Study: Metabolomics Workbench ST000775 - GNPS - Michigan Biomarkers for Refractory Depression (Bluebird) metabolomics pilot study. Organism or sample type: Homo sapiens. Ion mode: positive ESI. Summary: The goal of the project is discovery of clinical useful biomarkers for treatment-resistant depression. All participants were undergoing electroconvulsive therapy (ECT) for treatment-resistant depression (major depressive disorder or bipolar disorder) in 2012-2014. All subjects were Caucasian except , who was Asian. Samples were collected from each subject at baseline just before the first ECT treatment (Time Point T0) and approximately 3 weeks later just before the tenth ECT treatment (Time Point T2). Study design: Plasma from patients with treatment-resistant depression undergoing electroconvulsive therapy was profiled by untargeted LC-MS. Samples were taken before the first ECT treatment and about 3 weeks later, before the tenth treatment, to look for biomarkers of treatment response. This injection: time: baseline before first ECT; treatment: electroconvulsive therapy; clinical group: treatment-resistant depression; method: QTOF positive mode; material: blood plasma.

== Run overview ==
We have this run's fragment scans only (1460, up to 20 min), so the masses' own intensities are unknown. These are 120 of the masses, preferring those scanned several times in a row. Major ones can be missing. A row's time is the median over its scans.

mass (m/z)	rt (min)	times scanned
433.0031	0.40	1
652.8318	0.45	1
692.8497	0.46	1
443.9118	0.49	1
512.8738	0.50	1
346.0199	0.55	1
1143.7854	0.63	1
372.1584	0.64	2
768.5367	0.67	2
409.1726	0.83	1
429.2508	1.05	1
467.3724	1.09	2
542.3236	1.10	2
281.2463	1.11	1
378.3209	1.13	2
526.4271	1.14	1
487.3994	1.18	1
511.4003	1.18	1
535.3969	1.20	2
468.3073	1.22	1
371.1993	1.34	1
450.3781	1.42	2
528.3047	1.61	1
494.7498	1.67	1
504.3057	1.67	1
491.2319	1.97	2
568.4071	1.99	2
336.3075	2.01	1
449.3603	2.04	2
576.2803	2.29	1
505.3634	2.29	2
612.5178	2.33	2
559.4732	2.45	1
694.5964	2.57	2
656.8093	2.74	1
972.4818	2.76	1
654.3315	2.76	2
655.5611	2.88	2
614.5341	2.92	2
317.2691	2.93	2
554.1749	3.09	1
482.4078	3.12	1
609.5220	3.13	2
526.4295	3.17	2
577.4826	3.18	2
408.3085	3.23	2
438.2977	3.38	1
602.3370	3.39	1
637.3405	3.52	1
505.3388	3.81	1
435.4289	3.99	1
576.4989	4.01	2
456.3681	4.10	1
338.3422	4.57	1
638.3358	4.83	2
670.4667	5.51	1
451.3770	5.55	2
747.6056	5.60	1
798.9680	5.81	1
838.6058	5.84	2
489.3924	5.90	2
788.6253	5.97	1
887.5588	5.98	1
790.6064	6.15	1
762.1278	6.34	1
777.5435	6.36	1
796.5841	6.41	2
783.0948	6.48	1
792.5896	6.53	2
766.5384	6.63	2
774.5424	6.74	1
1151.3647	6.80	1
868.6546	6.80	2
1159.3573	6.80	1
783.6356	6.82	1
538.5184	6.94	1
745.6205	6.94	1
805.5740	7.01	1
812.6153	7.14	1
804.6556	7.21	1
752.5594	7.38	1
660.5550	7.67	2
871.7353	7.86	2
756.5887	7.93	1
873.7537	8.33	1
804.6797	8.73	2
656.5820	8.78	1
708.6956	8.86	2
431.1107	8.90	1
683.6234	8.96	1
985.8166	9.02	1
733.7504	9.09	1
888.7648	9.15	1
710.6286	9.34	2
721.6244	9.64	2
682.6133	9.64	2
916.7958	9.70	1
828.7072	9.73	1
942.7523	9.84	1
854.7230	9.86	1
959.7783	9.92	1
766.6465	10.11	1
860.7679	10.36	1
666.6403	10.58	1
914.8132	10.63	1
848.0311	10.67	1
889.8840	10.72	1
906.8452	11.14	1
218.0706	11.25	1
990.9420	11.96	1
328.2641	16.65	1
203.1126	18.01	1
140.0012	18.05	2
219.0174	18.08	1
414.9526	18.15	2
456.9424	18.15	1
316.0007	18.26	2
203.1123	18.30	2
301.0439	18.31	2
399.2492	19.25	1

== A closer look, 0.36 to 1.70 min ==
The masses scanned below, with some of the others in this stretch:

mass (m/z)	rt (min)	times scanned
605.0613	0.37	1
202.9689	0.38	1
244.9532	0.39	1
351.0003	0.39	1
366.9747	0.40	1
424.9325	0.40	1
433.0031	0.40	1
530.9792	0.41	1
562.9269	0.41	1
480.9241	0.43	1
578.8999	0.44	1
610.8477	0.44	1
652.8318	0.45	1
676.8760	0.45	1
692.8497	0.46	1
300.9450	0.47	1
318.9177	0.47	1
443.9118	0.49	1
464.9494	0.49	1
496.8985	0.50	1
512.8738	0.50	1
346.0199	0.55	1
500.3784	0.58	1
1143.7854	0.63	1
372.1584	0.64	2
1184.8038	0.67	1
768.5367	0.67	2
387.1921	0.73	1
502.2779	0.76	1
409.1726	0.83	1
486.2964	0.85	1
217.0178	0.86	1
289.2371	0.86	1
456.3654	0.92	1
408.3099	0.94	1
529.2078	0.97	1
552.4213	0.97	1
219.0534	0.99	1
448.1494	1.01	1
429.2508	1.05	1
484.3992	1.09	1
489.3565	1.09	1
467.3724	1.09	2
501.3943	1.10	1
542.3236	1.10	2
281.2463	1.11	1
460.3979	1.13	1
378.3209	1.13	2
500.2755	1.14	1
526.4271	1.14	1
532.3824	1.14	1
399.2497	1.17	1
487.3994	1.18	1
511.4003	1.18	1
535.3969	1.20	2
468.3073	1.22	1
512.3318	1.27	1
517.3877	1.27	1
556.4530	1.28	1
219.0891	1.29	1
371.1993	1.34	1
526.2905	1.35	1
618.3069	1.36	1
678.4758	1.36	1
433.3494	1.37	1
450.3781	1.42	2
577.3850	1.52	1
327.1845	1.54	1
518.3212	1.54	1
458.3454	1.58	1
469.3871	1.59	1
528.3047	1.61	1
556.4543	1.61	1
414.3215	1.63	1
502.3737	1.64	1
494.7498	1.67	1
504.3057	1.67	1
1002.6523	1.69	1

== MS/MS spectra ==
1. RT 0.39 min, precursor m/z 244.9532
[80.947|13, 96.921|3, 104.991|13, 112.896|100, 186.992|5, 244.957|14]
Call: Likely inorganic or metal-containing ion. Estimated probability 0.80.

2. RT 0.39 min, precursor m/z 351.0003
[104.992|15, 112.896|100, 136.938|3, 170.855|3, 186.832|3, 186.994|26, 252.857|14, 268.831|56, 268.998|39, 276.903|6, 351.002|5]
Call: Likely inorganic or metal-containing ion. Estimated probability 0.80.

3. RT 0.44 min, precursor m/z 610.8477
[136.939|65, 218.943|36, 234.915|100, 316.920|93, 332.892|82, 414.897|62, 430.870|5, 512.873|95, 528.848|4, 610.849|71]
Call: Likely inorganic or metal-containing ion. Estimated probability 0.80.

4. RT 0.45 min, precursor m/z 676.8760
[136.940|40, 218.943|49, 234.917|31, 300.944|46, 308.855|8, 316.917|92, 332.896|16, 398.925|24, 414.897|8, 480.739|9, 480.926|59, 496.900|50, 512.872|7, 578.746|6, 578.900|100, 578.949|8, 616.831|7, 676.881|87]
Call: Likely inorganic or metal-containing ion. Estimated probability 0.80.

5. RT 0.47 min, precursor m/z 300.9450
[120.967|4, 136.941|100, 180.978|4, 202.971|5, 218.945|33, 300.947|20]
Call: Likely inorganic or metal-containing ion. Estimated probability 0.80.

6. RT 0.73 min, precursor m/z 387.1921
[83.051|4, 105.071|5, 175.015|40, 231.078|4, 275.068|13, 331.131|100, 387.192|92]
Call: Precursor loses C4H8 to 331.131. Low-mass fragments fit 105.071 C8H9+. Candidate ion formulas, none certain: C24H28NaO3+ 0.10. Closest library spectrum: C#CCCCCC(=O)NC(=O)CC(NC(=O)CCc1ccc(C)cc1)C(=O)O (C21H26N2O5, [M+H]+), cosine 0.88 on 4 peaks; too weak to name it.

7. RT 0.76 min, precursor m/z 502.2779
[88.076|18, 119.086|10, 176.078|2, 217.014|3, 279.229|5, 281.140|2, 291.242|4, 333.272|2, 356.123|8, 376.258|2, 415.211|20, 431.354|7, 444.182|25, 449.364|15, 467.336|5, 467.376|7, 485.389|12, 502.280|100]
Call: Low-mass fragments fit 119.086 C9H11+, 88.076 C4H10NO+.

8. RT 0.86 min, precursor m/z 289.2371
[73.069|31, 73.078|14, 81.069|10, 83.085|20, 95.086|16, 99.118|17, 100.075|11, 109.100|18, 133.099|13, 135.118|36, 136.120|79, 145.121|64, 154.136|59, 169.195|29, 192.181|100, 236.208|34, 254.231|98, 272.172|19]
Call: The ion at 145.121 would be the monomer if this is a proton-bound dimer. Low-mass fragments fit 169.195 C12H25+, 99.118 C7H15+, 83.085 C6H11+.

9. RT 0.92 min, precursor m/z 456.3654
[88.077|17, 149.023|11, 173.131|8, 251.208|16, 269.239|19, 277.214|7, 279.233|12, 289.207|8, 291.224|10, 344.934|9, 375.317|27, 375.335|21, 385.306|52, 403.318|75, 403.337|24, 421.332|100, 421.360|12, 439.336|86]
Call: Precursor loses H2O + NH3 to 421.332. Low-mass fragments fit 88.077 C4H10NO+.

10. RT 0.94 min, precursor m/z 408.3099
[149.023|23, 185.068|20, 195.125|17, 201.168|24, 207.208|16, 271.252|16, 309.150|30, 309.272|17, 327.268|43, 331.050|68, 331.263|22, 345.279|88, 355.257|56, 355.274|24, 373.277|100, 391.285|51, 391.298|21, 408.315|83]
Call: Composition C24H42NO4+; not identified further. Estimated probability 0.94.
Peak assignments: 149.023 C8H5O3+; 185.068 C8H11NO4+•; 195.125 C11H17NO2+•; 327.268 C23H35O+; 331.263 C22H35O2+; 345.279 C23H37O2+; 373.277 C24H37O3+; 391.285 C24H39O4+; 408.315 C24H42NO4+ precursor

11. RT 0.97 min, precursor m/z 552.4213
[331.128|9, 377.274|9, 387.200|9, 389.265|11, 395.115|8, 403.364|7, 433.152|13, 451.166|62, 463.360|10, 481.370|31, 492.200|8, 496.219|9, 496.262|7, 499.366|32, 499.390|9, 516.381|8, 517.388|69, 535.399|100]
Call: Precursor loses NH3 to 535.399, H2O + NH3 to 517.388.

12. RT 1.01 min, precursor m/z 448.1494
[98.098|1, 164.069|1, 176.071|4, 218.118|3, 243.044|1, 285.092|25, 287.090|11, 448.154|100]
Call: Candidate ion formulas, none certain: C24H22N3O6+ 0.22.

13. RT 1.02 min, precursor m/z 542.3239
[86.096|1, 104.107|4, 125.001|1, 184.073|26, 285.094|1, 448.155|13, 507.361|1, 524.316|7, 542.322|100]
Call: Level 3: LPC 20:5 | C28H48NO7P | [M+H]+.
Peak assignments: 86.096 C5H12N+; 104.107 C5H14NO+; 184.073 C5H15NO4P+; 524.316 C28H47NO6P+; 542.322 C28H49NO7P+ precursor

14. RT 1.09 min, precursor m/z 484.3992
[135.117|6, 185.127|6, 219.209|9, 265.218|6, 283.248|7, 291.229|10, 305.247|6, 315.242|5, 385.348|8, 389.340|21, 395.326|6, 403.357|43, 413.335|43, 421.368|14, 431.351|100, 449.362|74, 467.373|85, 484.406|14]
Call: Best ion formula, uncertain: C28H54NO5+. Estimated probability 0.69.
Peak assignments: 135.117 C10H15+; 265.218 C17H29O2+; 385.348 C27H45O+; 389.340 C26H45O2+; 403.357 C27H47O2+; 421.368 C27H49O3+; 431.351 C28H47O3+; 449.362 C28H49O4+; 467.373 C28H51O5+; 484.406 C28H54NO5+ precursor

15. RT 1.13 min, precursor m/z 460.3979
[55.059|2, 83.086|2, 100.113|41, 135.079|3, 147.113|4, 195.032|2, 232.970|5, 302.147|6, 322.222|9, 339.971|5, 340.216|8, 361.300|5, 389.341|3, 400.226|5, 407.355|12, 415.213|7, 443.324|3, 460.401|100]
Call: Low-mass fragments fit 100.113 C6H14N+, 83.086 C6H11+. Candidate ion formulas, none certain: C26H54NO5+ 0.40.

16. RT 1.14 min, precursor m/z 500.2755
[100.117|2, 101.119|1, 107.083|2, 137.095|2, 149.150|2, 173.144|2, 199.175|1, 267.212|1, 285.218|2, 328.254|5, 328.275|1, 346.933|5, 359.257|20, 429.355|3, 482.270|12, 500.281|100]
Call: [M+H]+ of LPE 20:5, C25H42NO7P (rule-based lipid annotation).
Peak assignments: 137.095 C9H13O+; 267.212 C20H27+; 359.257 C23H35O3+; 482.270 C25H41NO6P+; 500.281 C25H43NO7P+ precursor

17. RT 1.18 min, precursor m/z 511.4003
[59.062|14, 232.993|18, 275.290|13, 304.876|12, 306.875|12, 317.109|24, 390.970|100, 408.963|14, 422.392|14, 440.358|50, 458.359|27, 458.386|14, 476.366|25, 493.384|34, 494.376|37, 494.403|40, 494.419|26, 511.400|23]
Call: Precursor loses NH3 to 494.376, H2O + NH3 to 476.366.

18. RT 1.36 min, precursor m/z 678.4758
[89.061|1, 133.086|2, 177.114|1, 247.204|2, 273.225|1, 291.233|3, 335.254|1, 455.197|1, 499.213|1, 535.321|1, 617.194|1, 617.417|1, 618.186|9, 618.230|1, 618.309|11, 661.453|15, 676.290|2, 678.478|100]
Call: Composition C35H68NO11+; not identified further. This scan alone may not settle the call.

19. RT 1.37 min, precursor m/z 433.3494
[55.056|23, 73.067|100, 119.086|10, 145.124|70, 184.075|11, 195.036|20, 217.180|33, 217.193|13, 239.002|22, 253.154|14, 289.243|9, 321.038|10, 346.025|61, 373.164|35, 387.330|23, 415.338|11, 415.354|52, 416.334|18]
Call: Low-mass fragments fit 119.086 C9H11+.

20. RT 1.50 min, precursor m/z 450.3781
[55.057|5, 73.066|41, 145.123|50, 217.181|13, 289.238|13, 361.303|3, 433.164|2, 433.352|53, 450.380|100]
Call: [M+NH4]+ of C24H48O6; best candidate, uncertain: 1,6,11,16,21,26-hexaoxacyclotriacontane, C1CCOCCCCOCCCCOCCCCOCCCCOCCCCOC1. Estimated probability 0.67.
Peak assignments: 145.123 C8H17O2+; 217.181 C12H25O3+; 289.238 C16H33O4+; 433.352 C24H49O6+; 450.380 C24H52NO6+ precursor
Chance of each structure for C24H48O6 [M+NH4]+: 67% 1,6,11,16,21,26-hexaoxacyclotriacontane, C1CCOCCCCOCCCCOCCCCOCCCCOCCCCOC1; 33% none of these

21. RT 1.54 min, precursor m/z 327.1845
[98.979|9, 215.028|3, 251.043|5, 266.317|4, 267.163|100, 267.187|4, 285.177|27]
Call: Likely metal adduct ion. Estimated probability 0.59.

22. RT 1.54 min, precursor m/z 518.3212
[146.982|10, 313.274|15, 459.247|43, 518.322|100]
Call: A weak lead: LPC 16:0, C24H50NO7P, [M+Na]+. Estimated probability 0.63.
Peak assignments: 146.982 C2H5NaO4P+; 313.274 C19H37O3+; 459.247 C21H41NaO7P+; 518.322 C24H50NNaO7P+ precursor

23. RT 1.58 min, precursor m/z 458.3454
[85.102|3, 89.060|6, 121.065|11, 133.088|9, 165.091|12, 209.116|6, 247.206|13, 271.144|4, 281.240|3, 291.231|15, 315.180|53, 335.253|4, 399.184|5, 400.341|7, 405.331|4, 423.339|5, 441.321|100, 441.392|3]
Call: Precursor loses NH3 to 441.321. Candidate ion formulas, none certain: C25H48NO6+ 0.73. Top candidate: [M+NH4]+ of C25H44O6. If C25H48NO6+: peaks explained: 441.321 C25H45O6+, 400.341 C23H46NO4+, 315.180 C16H27O6+, 247.206 C17H27O+, 209.116 C12H17O3+, 165.091 C10H13O2+, 121.065 C8H9O+.

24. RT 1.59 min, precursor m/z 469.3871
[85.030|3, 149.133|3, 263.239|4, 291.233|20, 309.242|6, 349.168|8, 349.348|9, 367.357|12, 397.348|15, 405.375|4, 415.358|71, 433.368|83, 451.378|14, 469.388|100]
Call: Ion C28H53O5+, likely [M+H]+ of C28H52O5; structure open. Estimated probability 0.87.
Peak assignments: 263.239 C18H31O+; 309.242 C19H33O3+; 349.348 C24H45O+; 367.357 C24H47O2+; 397.348 C28H45O+; 405.375 C27H49O2+; 415.358 C28H47O2+; 433.368 C28H49O3+; 451.378 C28H51O4+; 469.388 C28H53O5+ precursor

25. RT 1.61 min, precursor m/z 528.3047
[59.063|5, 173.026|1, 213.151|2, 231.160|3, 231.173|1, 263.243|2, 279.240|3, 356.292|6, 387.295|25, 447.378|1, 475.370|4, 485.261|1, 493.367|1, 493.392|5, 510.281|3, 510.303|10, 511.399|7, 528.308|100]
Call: Composition C27H47NO7P+; not identified further. This scan alone may not settle the call.

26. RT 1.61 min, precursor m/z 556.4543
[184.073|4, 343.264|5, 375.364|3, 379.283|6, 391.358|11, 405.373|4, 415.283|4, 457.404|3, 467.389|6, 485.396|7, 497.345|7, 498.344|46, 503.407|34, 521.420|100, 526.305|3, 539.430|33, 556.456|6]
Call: Best ion formula, uncertain: C32H62NO6+. Estimated probability 0.59.
Peak assignments: 391.358 C26H47O2+; 405.373 C27H49O2+; 467.389 C32H51O2+; 521.420 C32H57O5+; 539.430 C32H59O6+; 556.456 C32H62NO6+ precursor
Chance of each structure for C32H58O6 [M+NH4]+: 34% 13,20-dioxodotriacontanedioic acid, O=C(O)CCCCCCCCCCCC(=O)CCCCCCC(=O)CCCCCCCCCCCC(=O)O; 66% none of these

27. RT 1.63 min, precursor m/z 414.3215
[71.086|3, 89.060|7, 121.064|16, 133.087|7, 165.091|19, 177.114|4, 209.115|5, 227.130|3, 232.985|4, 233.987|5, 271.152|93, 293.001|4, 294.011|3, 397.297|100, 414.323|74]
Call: Ion C23H44NO5+, likely [M+NH4]+ of C23H40O5; structure open. This scan alone may not settle the call. Estimated probability 0.86.
Peak assignments: 121.064 C8H9O+; 165.091 C10H13O2+; 397.297 C23H41O5+; 414.323 C23H44NO5+ precursor
Chance of each structure for C23H40O5 [M+NH4]+: 33% CCCCCCC(C)(C)c1ccc(OCCOCCOCCOCCO)cc1; 8% nonoxynol 4, CCCCCCCCCc1ccc(OCCOCCOCCOCCO)cc1; 59% none of these

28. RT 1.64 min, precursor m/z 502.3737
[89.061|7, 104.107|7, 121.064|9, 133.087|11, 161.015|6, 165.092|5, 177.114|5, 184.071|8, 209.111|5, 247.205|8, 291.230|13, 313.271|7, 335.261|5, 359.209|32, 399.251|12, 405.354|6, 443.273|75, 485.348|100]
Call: Best ion formula, uncertain: C27H52NO7+. Estimated probability 0.52.
Peak assignments: 121.064 C8H9O+; 165.092 C10H13O2+; 247.205 C17H27O+; 359.209 C18H31O7+; 485.348 C27H49O7+
Chance of each structure for C27H48O7 [M+NH4]+: 38% CCCCCCCCCc1ccc(OCCOCCOCCOCCOCCOCCO)cc1; 62% none of these

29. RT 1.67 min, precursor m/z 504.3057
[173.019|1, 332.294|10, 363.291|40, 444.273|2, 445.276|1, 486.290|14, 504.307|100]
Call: Lipid: LPE 20:3 (C25H46NO7P, [M+H]+).
Peak assignments: 332.294 C22H38NO+; 363.291 C23H39O3+; 504.307 C25H47NO7P+ precursor

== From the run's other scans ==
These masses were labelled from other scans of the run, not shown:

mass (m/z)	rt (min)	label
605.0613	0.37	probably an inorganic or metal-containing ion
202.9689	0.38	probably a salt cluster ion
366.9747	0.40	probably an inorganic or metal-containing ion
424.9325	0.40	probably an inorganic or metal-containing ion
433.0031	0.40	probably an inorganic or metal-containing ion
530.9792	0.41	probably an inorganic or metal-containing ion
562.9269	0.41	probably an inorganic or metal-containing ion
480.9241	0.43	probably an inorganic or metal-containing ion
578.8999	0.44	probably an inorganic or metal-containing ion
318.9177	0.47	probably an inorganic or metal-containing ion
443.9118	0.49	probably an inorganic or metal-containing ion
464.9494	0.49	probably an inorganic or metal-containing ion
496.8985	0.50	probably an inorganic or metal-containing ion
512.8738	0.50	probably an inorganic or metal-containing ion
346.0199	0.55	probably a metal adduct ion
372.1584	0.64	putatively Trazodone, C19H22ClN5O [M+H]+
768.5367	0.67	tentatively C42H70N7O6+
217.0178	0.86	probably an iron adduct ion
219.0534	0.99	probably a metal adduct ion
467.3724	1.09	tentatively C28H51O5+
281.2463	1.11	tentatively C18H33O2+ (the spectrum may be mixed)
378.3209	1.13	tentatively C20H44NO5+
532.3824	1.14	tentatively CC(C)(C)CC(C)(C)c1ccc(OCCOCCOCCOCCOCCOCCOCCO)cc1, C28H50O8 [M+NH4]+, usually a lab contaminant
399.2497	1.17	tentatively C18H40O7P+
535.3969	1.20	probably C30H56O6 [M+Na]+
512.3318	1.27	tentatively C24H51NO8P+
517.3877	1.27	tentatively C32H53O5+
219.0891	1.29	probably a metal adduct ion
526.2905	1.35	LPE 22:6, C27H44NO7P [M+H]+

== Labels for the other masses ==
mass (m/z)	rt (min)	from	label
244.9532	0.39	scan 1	probably an inorganic or metal-containing ion
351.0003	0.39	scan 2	probably an inorganic or metal-containing ion
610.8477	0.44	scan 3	probably an inorganic or metal-containing ion
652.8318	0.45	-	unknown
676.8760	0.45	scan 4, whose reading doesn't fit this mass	unknown
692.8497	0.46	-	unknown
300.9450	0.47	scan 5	probably an inorganic or metal-containing ion
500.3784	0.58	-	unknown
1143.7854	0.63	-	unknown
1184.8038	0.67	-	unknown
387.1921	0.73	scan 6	unknown
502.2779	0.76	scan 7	unknown
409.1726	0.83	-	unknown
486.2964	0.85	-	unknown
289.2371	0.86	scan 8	unknown
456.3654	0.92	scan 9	unknown
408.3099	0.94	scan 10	C24H42NO4+
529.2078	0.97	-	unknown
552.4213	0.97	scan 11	unknown
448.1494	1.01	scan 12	unknown
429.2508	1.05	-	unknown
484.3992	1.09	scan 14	tentatively C28H54NO5+
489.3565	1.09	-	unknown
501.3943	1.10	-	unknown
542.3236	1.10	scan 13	LPC 20:5, C28H48NO7P [M+H]+
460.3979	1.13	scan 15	unknown
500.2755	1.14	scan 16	LPE 20:5, C25H42NO7P [M+H]+
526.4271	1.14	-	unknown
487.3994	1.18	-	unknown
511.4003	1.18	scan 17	unknown
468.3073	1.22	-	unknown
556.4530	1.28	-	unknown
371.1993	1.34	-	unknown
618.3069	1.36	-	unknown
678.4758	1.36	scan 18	probably C35H68NO11+
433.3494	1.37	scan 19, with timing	probably [M+H]+ of the molecule that gives 450.3781 (tentatively 1,6,11,16,21,26-hexaoxacyclotriacontane), usually a lab contaminant
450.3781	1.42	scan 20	tentatively 1,6,11,16,21,26-hexaoxacyclotriacontane, C24H48O6 [M+NH4]+, usually a lab contaminant
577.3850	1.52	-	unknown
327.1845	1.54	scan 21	probably a metal adduct ion
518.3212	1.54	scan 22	tentatively LPC 16:0, C24H50NO7P [M+Na]+
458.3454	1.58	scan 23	unknown
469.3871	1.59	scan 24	probably C28H52O5 [M+H]+
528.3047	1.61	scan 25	probably C27H47NO7P+
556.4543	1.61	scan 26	tentatively C32H62NO6+
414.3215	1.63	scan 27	probably C23H40O5 [M+NH4]+
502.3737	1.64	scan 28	tentatively C27H52NO7+
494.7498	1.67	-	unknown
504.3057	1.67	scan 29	LPE 20:3, C25H46NO7P [M+H]+
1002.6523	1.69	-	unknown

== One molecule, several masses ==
- At 1.42 min, 2 masses probably come from one molecule, tentatively 1,6,11,16,21,26-hexaoxacyclotriacontane (C24H48O6), usually a lab contaminant: 450.3781 [M+NH4]+ and 433.3494 [M+H]+.